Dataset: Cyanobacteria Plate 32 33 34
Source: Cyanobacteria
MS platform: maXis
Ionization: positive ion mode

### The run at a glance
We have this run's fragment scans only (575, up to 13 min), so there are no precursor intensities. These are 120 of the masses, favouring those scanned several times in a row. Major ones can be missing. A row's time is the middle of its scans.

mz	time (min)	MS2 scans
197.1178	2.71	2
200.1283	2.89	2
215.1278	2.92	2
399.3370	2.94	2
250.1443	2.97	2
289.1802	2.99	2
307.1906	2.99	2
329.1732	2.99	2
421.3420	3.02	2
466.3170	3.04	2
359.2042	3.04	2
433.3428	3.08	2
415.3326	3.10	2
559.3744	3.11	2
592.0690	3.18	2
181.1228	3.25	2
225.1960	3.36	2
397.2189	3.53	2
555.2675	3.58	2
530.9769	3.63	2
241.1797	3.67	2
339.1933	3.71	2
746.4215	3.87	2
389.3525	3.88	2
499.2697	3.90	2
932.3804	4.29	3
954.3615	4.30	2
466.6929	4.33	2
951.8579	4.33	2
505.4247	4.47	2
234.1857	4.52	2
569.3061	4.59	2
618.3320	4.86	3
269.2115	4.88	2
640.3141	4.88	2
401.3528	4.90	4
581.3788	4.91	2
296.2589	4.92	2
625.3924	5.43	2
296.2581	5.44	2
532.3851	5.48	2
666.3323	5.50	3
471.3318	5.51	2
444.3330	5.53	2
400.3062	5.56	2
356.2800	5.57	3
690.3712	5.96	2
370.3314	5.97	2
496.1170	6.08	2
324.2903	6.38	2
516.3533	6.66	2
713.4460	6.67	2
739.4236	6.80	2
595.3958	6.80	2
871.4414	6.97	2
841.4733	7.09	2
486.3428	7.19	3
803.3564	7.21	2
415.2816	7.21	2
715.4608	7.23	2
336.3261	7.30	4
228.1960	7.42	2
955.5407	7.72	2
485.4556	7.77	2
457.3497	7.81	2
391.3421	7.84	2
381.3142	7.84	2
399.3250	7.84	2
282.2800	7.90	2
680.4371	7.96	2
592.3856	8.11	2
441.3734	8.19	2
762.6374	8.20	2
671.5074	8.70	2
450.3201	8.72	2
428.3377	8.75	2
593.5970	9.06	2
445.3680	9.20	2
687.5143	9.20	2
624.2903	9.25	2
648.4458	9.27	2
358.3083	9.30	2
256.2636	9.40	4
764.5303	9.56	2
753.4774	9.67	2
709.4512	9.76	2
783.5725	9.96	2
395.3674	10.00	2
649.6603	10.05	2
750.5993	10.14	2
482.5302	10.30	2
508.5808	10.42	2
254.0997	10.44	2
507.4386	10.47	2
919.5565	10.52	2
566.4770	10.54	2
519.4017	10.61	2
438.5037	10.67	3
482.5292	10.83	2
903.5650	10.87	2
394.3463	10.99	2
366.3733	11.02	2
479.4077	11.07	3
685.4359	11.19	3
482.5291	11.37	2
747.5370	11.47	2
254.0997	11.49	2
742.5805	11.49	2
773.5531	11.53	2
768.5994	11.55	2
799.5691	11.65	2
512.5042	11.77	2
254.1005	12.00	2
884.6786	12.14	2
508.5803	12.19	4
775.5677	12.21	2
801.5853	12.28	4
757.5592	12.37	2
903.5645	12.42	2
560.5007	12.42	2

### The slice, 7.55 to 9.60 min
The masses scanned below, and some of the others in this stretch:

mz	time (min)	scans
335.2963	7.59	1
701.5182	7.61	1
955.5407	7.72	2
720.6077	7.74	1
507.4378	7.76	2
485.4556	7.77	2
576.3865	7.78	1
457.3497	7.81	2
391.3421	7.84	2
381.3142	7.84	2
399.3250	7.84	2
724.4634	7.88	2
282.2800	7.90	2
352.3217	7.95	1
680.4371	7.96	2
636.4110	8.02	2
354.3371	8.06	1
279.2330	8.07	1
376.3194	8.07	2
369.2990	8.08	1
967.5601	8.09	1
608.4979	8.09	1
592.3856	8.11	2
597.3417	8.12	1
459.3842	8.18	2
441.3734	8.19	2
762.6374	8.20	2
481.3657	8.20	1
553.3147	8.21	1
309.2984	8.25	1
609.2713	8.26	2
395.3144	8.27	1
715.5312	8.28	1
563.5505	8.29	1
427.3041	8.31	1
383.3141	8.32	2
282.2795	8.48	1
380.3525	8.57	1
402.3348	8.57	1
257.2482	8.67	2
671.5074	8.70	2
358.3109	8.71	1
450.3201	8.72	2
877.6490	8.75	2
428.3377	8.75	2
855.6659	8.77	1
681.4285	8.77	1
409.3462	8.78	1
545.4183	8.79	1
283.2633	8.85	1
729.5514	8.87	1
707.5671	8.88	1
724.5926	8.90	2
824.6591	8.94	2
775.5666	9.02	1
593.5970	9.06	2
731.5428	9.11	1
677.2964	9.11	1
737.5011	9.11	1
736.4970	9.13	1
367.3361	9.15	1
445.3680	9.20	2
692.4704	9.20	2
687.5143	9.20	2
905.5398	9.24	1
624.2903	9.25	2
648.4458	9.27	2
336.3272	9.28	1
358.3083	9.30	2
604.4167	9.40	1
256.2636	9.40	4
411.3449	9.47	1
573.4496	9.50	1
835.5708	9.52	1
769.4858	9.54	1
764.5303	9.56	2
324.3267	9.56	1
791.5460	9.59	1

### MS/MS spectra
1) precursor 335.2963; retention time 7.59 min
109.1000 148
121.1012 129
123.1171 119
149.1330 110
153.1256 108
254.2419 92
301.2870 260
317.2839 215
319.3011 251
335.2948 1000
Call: Ion formula probably C22H39O2+.

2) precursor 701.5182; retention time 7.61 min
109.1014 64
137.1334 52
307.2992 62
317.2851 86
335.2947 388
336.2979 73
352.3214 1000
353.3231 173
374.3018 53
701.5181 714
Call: Fragments with one fitting formula: 137.1334 C10H17+, 109.1014 C8H13+.

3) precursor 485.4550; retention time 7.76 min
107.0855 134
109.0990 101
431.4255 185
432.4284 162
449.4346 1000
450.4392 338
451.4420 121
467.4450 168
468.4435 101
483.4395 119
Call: Ion formula probably C30H61O4+.
Annotated peaks: 107.0855 C8H11+; 431.4255 C30H55O+ loss of 3 H2O; 449.4346 C30H57O2+ loss of 2 H2O; 467.4450 C30H59O3+ loss of H2O

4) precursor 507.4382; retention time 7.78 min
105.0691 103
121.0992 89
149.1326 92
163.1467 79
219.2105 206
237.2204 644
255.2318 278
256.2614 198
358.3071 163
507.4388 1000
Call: The ion is C30H60NaO4+. Another ion of the same compound would help confirm this.
Annotated peaks: 105.0691 C8H9+; 149.1326 C11H17+; 219.2105 C16H27+; 237.2204 C16H29O+; 255.2318 C16H31O2+; 507.4388 C30H60NaO4+ (precursor)

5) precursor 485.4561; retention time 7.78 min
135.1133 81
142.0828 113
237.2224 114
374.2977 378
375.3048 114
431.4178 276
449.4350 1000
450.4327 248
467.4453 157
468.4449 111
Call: The ion is C30H61O4+.
Annotated peaks: 237.2224 C16H29O+; 449.4350 C30H57O2+ loss of 2 H2O; 467.4453 C30H59O3+ loss of H2O

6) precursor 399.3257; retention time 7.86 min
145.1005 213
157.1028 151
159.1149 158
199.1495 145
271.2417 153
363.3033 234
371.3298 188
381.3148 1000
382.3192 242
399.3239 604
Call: The ion is C27H43O2+.
Annotated peaks: 145.1005 C11H13+; 271.2417 C20H31+; 363.3033 C27H39+ loss of 2 H2O; 371.3298 C26H43O+ loss of CO; 381.3148 C27H41O+ loss of H2O; 399.3239 C27H43O2+ (precursor)

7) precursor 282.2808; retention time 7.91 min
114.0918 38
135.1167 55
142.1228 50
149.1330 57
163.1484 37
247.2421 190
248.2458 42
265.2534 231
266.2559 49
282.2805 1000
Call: [M+H]+ of FA 18:1 amide, C18H35NO; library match, given at the level the spectrum supports.
Annotated peaks: 114.0918 C6H12NO+; 135.1167 C10H15+; 142.1228 C8H16NO+; 149.1330 C11H17+; 247.2421 C18H31+ loss of H2O + NH3; 265.2534 C18H33O+ loss of NH3; 282.2805 C18H36NO+ (precursor)

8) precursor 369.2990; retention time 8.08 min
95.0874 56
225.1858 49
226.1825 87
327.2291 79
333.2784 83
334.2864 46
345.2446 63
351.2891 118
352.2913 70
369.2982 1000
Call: Ion formula probably C22H41O4+.

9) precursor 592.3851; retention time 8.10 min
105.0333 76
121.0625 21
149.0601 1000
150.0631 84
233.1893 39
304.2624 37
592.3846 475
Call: Ion C33H54NO8+, likely [M+NH4]+ of C33H50O8; structure open.
Annotated peaks: 105.0333 C7H5O+; 149.0601 C9H9O2+; 592.3846 C33H54NO8+ (precursor)
Ranked candidates for C33H50O8 [M+NH4]+: CCCCCCCCc1ccc(OCCOCCOCCOCCOCCOCCOC(=O)c2ccccc2)cc1 (16%); CC(C)(C)CC(C)(C)c1ccc(OCCOCCOCCOCCOCCOCCOC(=O)c2ccccc2)cc1 (in silico) (15%); other (69%)

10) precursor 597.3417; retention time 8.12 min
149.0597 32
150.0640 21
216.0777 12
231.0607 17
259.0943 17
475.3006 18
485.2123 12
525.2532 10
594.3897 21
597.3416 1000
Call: Comes out with scan 9, and the two masses fit one molecule, C33H50O8, as [M+NH4]+ there and [M+Na]+ here. That would make the ion C33H50NaO8+.
Annotated peaks: 149.0597 C9H9O2+; 216.0777 C13H12O3+•; 259.0943 C13H16NaO4+; 475.3006 C26H44NaO6+; 485.2123 C25H34NaO8+; 597.3416 C33H50NaO8+ (precursor)

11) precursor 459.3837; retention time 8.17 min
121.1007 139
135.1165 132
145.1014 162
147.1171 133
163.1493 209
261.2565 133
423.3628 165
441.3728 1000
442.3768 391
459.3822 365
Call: Ion C30H51O3+, likely [M+H]+ of C30H50O3; structure open.
Annotated peaks: 121.1007 C9H13+; 135.1165 C10H15+; 145.1014 C11H13+; 147.1171 C11H15+; 261.2565 C19H33+; 423.3628 C30H47O+ loss of 2 H2O; 441.3728 C30H49O2+ loss of H2O; 459.3822 C30H51O3+ (precursor)

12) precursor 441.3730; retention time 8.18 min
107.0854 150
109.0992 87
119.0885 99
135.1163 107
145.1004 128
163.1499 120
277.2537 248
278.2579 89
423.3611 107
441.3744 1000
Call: Comes out with scan 11, and the two masses fit one molecule, C30H50O3, as [M+H]+ there and [M+H-H2O]+ here. That would make the ion C30H49O2+.
Annotated peaks: 107.0854 C8H11+; 135.1163 C10H15+; 145.1004 C11H13+; 277.2537 C19H33O+; 423.3611 C30H47O+ loss of H2O; 441.3744 C30H49O2+ (precursor)

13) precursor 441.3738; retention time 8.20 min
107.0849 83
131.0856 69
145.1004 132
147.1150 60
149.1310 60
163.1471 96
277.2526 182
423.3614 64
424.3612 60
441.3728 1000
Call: Appears at about the same time as scan 11, and the two masses fit one molecule, C30H50O3, as [M+H]+ there and [M+H-H2O]+ here. That would make the ion C30H49O2+.
Annotated peaks: 107.0849 C8H11+; 131.0856 C10H11+; 145.1004 C11H13+; 163.1471 C12H19+; 277.2526 C19H33O+; 423.3614 C30H47O+ loss of H2O; 441.3728 C30H49O2+ (precursor)

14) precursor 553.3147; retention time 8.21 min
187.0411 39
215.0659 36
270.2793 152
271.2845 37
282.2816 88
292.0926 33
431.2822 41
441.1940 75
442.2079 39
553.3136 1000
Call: The ion is C31H46NaO7+. Another ion of the same compound would help confirm this.

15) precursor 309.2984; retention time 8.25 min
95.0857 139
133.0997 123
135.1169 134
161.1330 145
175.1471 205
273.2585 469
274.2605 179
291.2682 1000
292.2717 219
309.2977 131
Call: Fragments with one fitting formula: 95.0857 C7H11+.

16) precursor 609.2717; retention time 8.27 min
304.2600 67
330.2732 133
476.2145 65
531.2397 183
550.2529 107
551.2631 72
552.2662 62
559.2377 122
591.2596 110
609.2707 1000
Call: Ion C35H37N4O6+, likely [M+H]+ of C35H36N4O6; structure open.
Annotated peaks: 531.2397 C33H31N4O3+ loss of C2H6O3; 551.2631 C33H35N4O4+ loss of C2H2O2; 591.2596 C35H35N4O5+ loss of H2O; 609.2707 C35H37N4O6+ (precursor)

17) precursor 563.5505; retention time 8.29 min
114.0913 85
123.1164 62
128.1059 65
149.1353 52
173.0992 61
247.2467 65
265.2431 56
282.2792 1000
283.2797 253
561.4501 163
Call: The ion is C36H71N2O2+. Likely class: Fatty Acyls.
Annotated peaks: 114.0913 C6H12NO+; 123.1164 C9H15+; 128.1059 C7H14NO+; 282.2792 C18H36NO+

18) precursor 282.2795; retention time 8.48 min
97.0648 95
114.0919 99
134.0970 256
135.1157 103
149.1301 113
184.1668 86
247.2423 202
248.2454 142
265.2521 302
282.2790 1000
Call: Ion C18H36NO+, likely [M+H]+ of C18H35NO; structure open.

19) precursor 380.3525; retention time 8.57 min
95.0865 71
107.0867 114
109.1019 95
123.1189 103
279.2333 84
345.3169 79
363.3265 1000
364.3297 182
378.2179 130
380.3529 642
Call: The ion is C24H46NO2+.
Annotated peaks: 95.0865 C7H11+; 109.1019 C8H13+; 279.2333 C18H31O2+; 345.3169 C24H41O+ loss of H2O + NH3; 363.3265 C24H43O2+ loss of NH3; 380.3529 C24H46NO2+ (precursor)

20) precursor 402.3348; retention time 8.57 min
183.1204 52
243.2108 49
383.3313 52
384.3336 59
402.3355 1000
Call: Ion formula probably C26H44NO2+. A better scan would help confirm this.

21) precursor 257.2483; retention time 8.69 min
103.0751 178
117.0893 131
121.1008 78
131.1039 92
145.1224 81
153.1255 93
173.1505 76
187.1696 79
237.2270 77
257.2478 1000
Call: Ion C16H33O2+, likely [M+H]+ of C16H32O2; structure open.

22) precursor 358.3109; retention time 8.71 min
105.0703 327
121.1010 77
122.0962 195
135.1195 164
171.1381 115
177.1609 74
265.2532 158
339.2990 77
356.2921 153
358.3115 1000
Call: Ion C24H40NO+, likely [M+H]+ of C24H39NO; structure open.
Annotated peaks: 105.0703 C8H9+; 121.1010 C9H13+; 122.0962 C8H12N+; 265.2532 C18H33O+ loss of C6H7N; 358.3115 C24H40NO+ (precursor)
Ranked candidates for C24H41NO2 [M+H-H2O]+: 9-hydroxy-N-(2-phenylethyl)hexadecanamide, CCCCCCCC(O)CCCCCCCC(=O)NCCc1ccccc1 (16%); other (84%)

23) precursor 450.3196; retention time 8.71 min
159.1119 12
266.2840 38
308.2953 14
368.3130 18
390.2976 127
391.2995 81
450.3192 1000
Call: Ion C24H45NNaO5+, likely [M+Na]+ of C24H45NO5; structure open.
Annotated peaks: 266.2840 C18H36N+; 308.2953 C20H38NO+; 368.3130 C20H43NNaO3+ loss of C4H2O2; 390.2976 C22H41NNaO3+ loss of C2H4O2; 450.3192 C24H45NNaO5+ (precursor)
Ranked candidates for C24H45NO5 [M+Na]+: [(2S,3R)-2-acetamido-3-acetyloxyoctadecyl] acetate, CCCCCCCCCCCCCCCC(OC(C)=O)C(COC(C)=O)NC(C)=O (48%); CC(=O)NC(CCC(C)CCCC(C)CCCC(C)C)(COC(C)=O)COC(C)=O (17%); other (35%)

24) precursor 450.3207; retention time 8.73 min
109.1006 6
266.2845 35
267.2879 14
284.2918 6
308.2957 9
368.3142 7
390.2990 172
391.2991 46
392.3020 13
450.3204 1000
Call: Ion C24H45NNaO5+, likely [M+Na]+ of C24H45NO5; structure open.
Annotated peaks: 266.2845 C18H36N+; 308.2957 C20H38NO+; 450.3204 C24H45NNaO5+ (precursor)
Ranked candidates for C24H45NO5 [M+Na]+: [(2S,3R)-2-acetamido-3-acetyloxyoctadecyl] acetate, CCCCCCCCCCCCCCCC(OC(C)=O)C(COC(C)=O)NC(C)=O (48%); CC(=O)NC(CCC(C)CCCC(C)CCCC(C)C)(COC(C)=O)COC(C)=O (17%); other (35%)

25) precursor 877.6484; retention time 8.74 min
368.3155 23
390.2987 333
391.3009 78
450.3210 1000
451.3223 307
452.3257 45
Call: Elutes with scan 23, and together they fit one molecule, C24H45NO5, as [M+Na]+ there and [2M+Na]+ here. The ion is then C48H90N2NaO10+.

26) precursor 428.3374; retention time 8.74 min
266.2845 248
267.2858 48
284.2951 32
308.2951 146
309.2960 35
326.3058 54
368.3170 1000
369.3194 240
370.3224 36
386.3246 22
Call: Comes out with scan 23, and the two masses fit one molecule, C24H45NO5, as [M+Na]+ there and [M+H]+ here. The ion is then C24H46NO5+.
Annotated peaks: 266.2845 C18H36N+; 308.2951 C20H38NO+; 326.3058 C20H40NO2+; 368.3170 C22H42NO3+ loss of C2H4O2
Ranked candidates for C24H45NO5 [M+H]+: [(2S,3R)-2-acetamido-3-acetyloxyoctadecyl] acetate, CCCCCCCCCCCCCCCC(OC(C)=O)C(COC(C)=O)NC(C)=O (41%); [2-acetamido-2-(acetyloxymethyl)heptadecyl] acetate, CCCCCCCCCCCCCCCC(COC(C)=O)(COC(C)=O)NC(C)=O (8%); CC(=O)NC(CCC(C)CCCC(C)CCCC(C)C)(COC(C)=O)COC(C)=O (6%); other (45%)

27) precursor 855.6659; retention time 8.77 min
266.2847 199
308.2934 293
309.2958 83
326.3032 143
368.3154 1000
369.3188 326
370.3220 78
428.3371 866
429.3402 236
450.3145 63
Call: Appears at about the same time as scan 23, and together they fit one molecule, C24H45NO5, as [M+Na]+ there and [2M+H]+ here. That would make the ion C48H91N2O10+.
Annotated peaks: 266.2847 C18H36N+; 308.2934 C20H38NO+; 326.3032 C20H40NO2+; 368.3154 C22H42NO3+; 428.3371 C24H46NO5+; 450.3145 C33H40N+

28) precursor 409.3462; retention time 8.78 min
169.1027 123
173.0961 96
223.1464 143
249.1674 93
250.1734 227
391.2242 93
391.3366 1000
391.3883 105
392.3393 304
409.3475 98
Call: Ion formula probably C29H45O+. A better scan would help confirm this.
Annotated peaks: 173.0961 C12H13O+; 391.3366 C29H43+ loss of H2O; 409.3475 C29H45O+ (precursor)

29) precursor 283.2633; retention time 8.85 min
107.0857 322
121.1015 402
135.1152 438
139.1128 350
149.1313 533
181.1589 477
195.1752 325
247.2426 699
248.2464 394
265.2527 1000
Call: Ion C18H35O2+, likely [M+H]+ of C18H34O2; structure open.

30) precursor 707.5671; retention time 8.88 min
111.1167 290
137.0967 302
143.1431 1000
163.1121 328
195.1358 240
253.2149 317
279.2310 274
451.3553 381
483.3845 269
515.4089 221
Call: Fragments with one fitting formula: 163.1121 C11H15O+, 137.0967 C9H13O+, 111.1167 C8H15+.

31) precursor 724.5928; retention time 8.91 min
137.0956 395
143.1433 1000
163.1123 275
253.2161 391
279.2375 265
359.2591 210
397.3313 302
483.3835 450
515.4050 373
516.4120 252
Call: Fragments with one fitting formula: 163.1123 C11H15O+, 143.1433 C9H19O+.

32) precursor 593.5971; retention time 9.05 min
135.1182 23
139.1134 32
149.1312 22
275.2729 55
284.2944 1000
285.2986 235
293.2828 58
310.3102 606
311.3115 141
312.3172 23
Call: Tentative formulas, best first: C38H77N2O2+ 0.41.

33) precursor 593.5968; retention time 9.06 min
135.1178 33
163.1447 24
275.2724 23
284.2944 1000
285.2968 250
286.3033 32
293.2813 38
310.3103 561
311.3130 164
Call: Ion formula probably C38H77N2O2+.
Annotated peaks: 284.2944 C18H38NO+; 310.3103 C20H40NO+

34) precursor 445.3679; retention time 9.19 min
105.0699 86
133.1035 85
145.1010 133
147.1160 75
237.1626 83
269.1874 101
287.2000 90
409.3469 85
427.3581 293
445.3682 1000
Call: The ion is C29H49O3+.
Annotated peaks: 105.0699 C8H9+; 145.1010 C11H13+; 147.1160 C11H15+; 237.1626 C18H21+; 287.2000 C19H27O2+; 409.3469 C29H45O+ loss of 2 H2O; 427.3581 C29H47O2+ loss of H2O; 445.3682 C29H49O3+ (precursor)

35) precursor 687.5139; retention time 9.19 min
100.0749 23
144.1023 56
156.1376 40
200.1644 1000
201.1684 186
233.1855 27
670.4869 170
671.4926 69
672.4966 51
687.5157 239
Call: Losses from the precursor: NH3 to 670.4869. Fragments with one fitting formula: 144.1023 C7H14NO2+.

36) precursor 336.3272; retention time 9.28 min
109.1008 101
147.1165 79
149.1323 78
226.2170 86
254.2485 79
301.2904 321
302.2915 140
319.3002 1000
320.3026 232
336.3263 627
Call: Ion formula probably C22H42NO+.
Annotated peaks: 109.1008 C8H13+; 147.1165 C11H15+; 149.1323 C11H17+; 226.2170 C14H28NO+; 254.2485 C16H32NO+ loss of C6H10; 301.2904 C22H37+ loss of H2O + NH3; 319.3002 C22H39O+ loss of NH3; 336.3263 C22H42NO+ (precursor)

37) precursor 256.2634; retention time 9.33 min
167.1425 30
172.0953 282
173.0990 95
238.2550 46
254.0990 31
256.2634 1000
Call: Ion formula probably C16H34NO+.

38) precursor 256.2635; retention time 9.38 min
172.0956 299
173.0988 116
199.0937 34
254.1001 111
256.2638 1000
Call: Ion formula probably C16H34NO+.

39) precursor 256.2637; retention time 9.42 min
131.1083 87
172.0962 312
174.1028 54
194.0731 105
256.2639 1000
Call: Ion formula probably C16H34NO+.

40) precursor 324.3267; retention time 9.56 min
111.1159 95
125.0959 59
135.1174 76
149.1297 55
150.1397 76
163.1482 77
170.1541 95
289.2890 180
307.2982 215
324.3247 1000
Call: Probably FA 21:1 amide, C21H41NO, as [M+H]+.
Annotated peaks: 111.1159 C8H15+; 125.0959 C8H13O+; 135.1174 C10H15+; 163.1482 C12H19+; 170.1541 C10H20NO+; 289.2890 C21H37+ loss of H2O + NH3; 307.2982 C21H39O+ loss of NH3; 324.3247 C21H42NO+ (precursor)

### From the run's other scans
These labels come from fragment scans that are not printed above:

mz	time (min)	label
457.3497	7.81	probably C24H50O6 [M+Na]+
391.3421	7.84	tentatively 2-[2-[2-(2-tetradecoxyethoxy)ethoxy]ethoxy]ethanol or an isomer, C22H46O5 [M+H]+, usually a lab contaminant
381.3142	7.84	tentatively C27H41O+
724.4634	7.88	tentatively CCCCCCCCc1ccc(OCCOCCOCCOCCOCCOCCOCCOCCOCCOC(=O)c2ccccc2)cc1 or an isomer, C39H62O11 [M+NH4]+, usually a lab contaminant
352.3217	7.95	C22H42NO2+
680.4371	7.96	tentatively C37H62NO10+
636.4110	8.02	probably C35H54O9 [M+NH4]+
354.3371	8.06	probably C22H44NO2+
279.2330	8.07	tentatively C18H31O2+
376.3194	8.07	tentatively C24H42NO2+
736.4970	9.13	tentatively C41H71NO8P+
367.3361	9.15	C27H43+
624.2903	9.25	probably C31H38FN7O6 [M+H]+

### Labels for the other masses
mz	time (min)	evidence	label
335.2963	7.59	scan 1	tentatively C22H39O2+
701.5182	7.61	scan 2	unknown
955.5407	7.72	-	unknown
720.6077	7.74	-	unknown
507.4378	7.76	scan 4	probably C30H60NaO4+
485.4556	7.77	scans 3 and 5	tentatively C30H61O4+
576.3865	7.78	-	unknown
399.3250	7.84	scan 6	C27H43O2+
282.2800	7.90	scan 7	putatively FA 18:1 amide, C18H35NO [M+H]+, usually a lab contaminant
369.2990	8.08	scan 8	tentatively C22H41O4+
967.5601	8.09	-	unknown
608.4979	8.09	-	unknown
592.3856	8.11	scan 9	probably C33H50O8 [M+NH4]+
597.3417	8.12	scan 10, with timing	probably [M+Na]+ of the molecule that gives 592.3856 (C33H50O8)
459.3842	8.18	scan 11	probably C30H50O3 [M+H]+
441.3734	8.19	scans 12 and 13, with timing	probably [M+H-H2O]+ of the molecule that gives 459.3842 (C30H50O3)
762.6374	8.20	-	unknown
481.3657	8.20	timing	probably [M+Na]+ of the molecule that gives 459.3842 (C30H50O3)
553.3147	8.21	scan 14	probably C31H46NaO7+
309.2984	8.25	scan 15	unknown
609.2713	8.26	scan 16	probably C35H36N4O6 [M+H]+
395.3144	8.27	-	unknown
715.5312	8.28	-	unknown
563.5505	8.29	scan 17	C36H71N2O2+
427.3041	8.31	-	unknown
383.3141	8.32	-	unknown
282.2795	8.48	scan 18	probably C18H35NO [M+H]+
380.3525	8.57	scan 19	C24H46NO2+
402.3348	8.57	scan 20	tentatively C26H44NO2+
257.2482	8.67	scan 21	probably C16H32O2 [M+H]+
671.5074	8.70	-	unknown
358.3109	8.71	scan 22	probably C24H39NO [M+H]+
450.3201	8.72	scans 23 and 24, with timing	probably [M+Na]+ of the molecule that gives 428.3377 (C24H45NO5)
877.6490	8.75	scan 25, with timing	probably [2M+Na]+ of the molecule that gives 428.3377 (C24H45NO5)
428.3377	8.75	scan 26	probably C24H45NO5 [M+H]+
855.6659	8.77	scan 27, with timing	probably [2M+H]+ of the molecule that gives 428.3377 (C24H45NO5)
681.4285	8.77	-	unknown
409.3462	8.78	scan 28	tentatively C29H45O+
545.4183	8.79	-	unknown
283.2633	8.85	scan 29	probably C18H34O2 [M+H]+
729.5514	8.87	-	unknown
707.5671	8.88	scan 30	unknown
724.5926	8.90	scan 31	unknown
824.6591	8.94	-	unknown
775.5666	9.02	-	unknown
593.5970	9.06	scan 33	tentatively C38H77N2O2+
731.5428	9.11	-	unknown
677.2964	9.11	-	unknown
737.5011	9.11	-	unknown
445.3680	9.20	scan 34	C29H49O3+
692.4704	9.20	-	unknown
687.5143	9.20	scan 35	unknown
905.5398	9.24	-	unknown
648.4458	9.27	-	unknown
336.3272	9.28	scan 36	tentatively C22H42NO+
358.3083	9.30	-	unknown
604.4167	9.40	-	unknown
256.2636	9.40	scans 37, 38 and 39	tentatively C16H34NO+
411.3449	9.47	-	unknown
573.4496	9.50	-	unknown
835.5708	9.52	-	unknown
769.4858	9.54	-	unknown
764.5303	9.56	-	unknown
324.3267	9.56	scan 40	likely FA 21:1 amide, C21H41NO [M+H]+, usually a lab contaminant
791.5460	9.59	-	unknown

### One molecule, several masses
- At 8.11 min, 2 masses probably come from one molecule, C33H50O8: 592.3856 [M+NH4]+ and 597.3417 [M+Na]+.
- At 8.18 min, 3 masses probably come from one molecule, C30H50O3: 459.3842 [M+H]+, 481.3657 [M+Na]+ and 441.3734 [M+H-H2O]+.
- At 8.75 min, 4 masses probably come from one molecule, C24H45NO5: 428.3377 [M+H]+, 450.3201 [M+Na]+, 855.6659 [2M+H]+ and 877.6490 [2M+Na]+.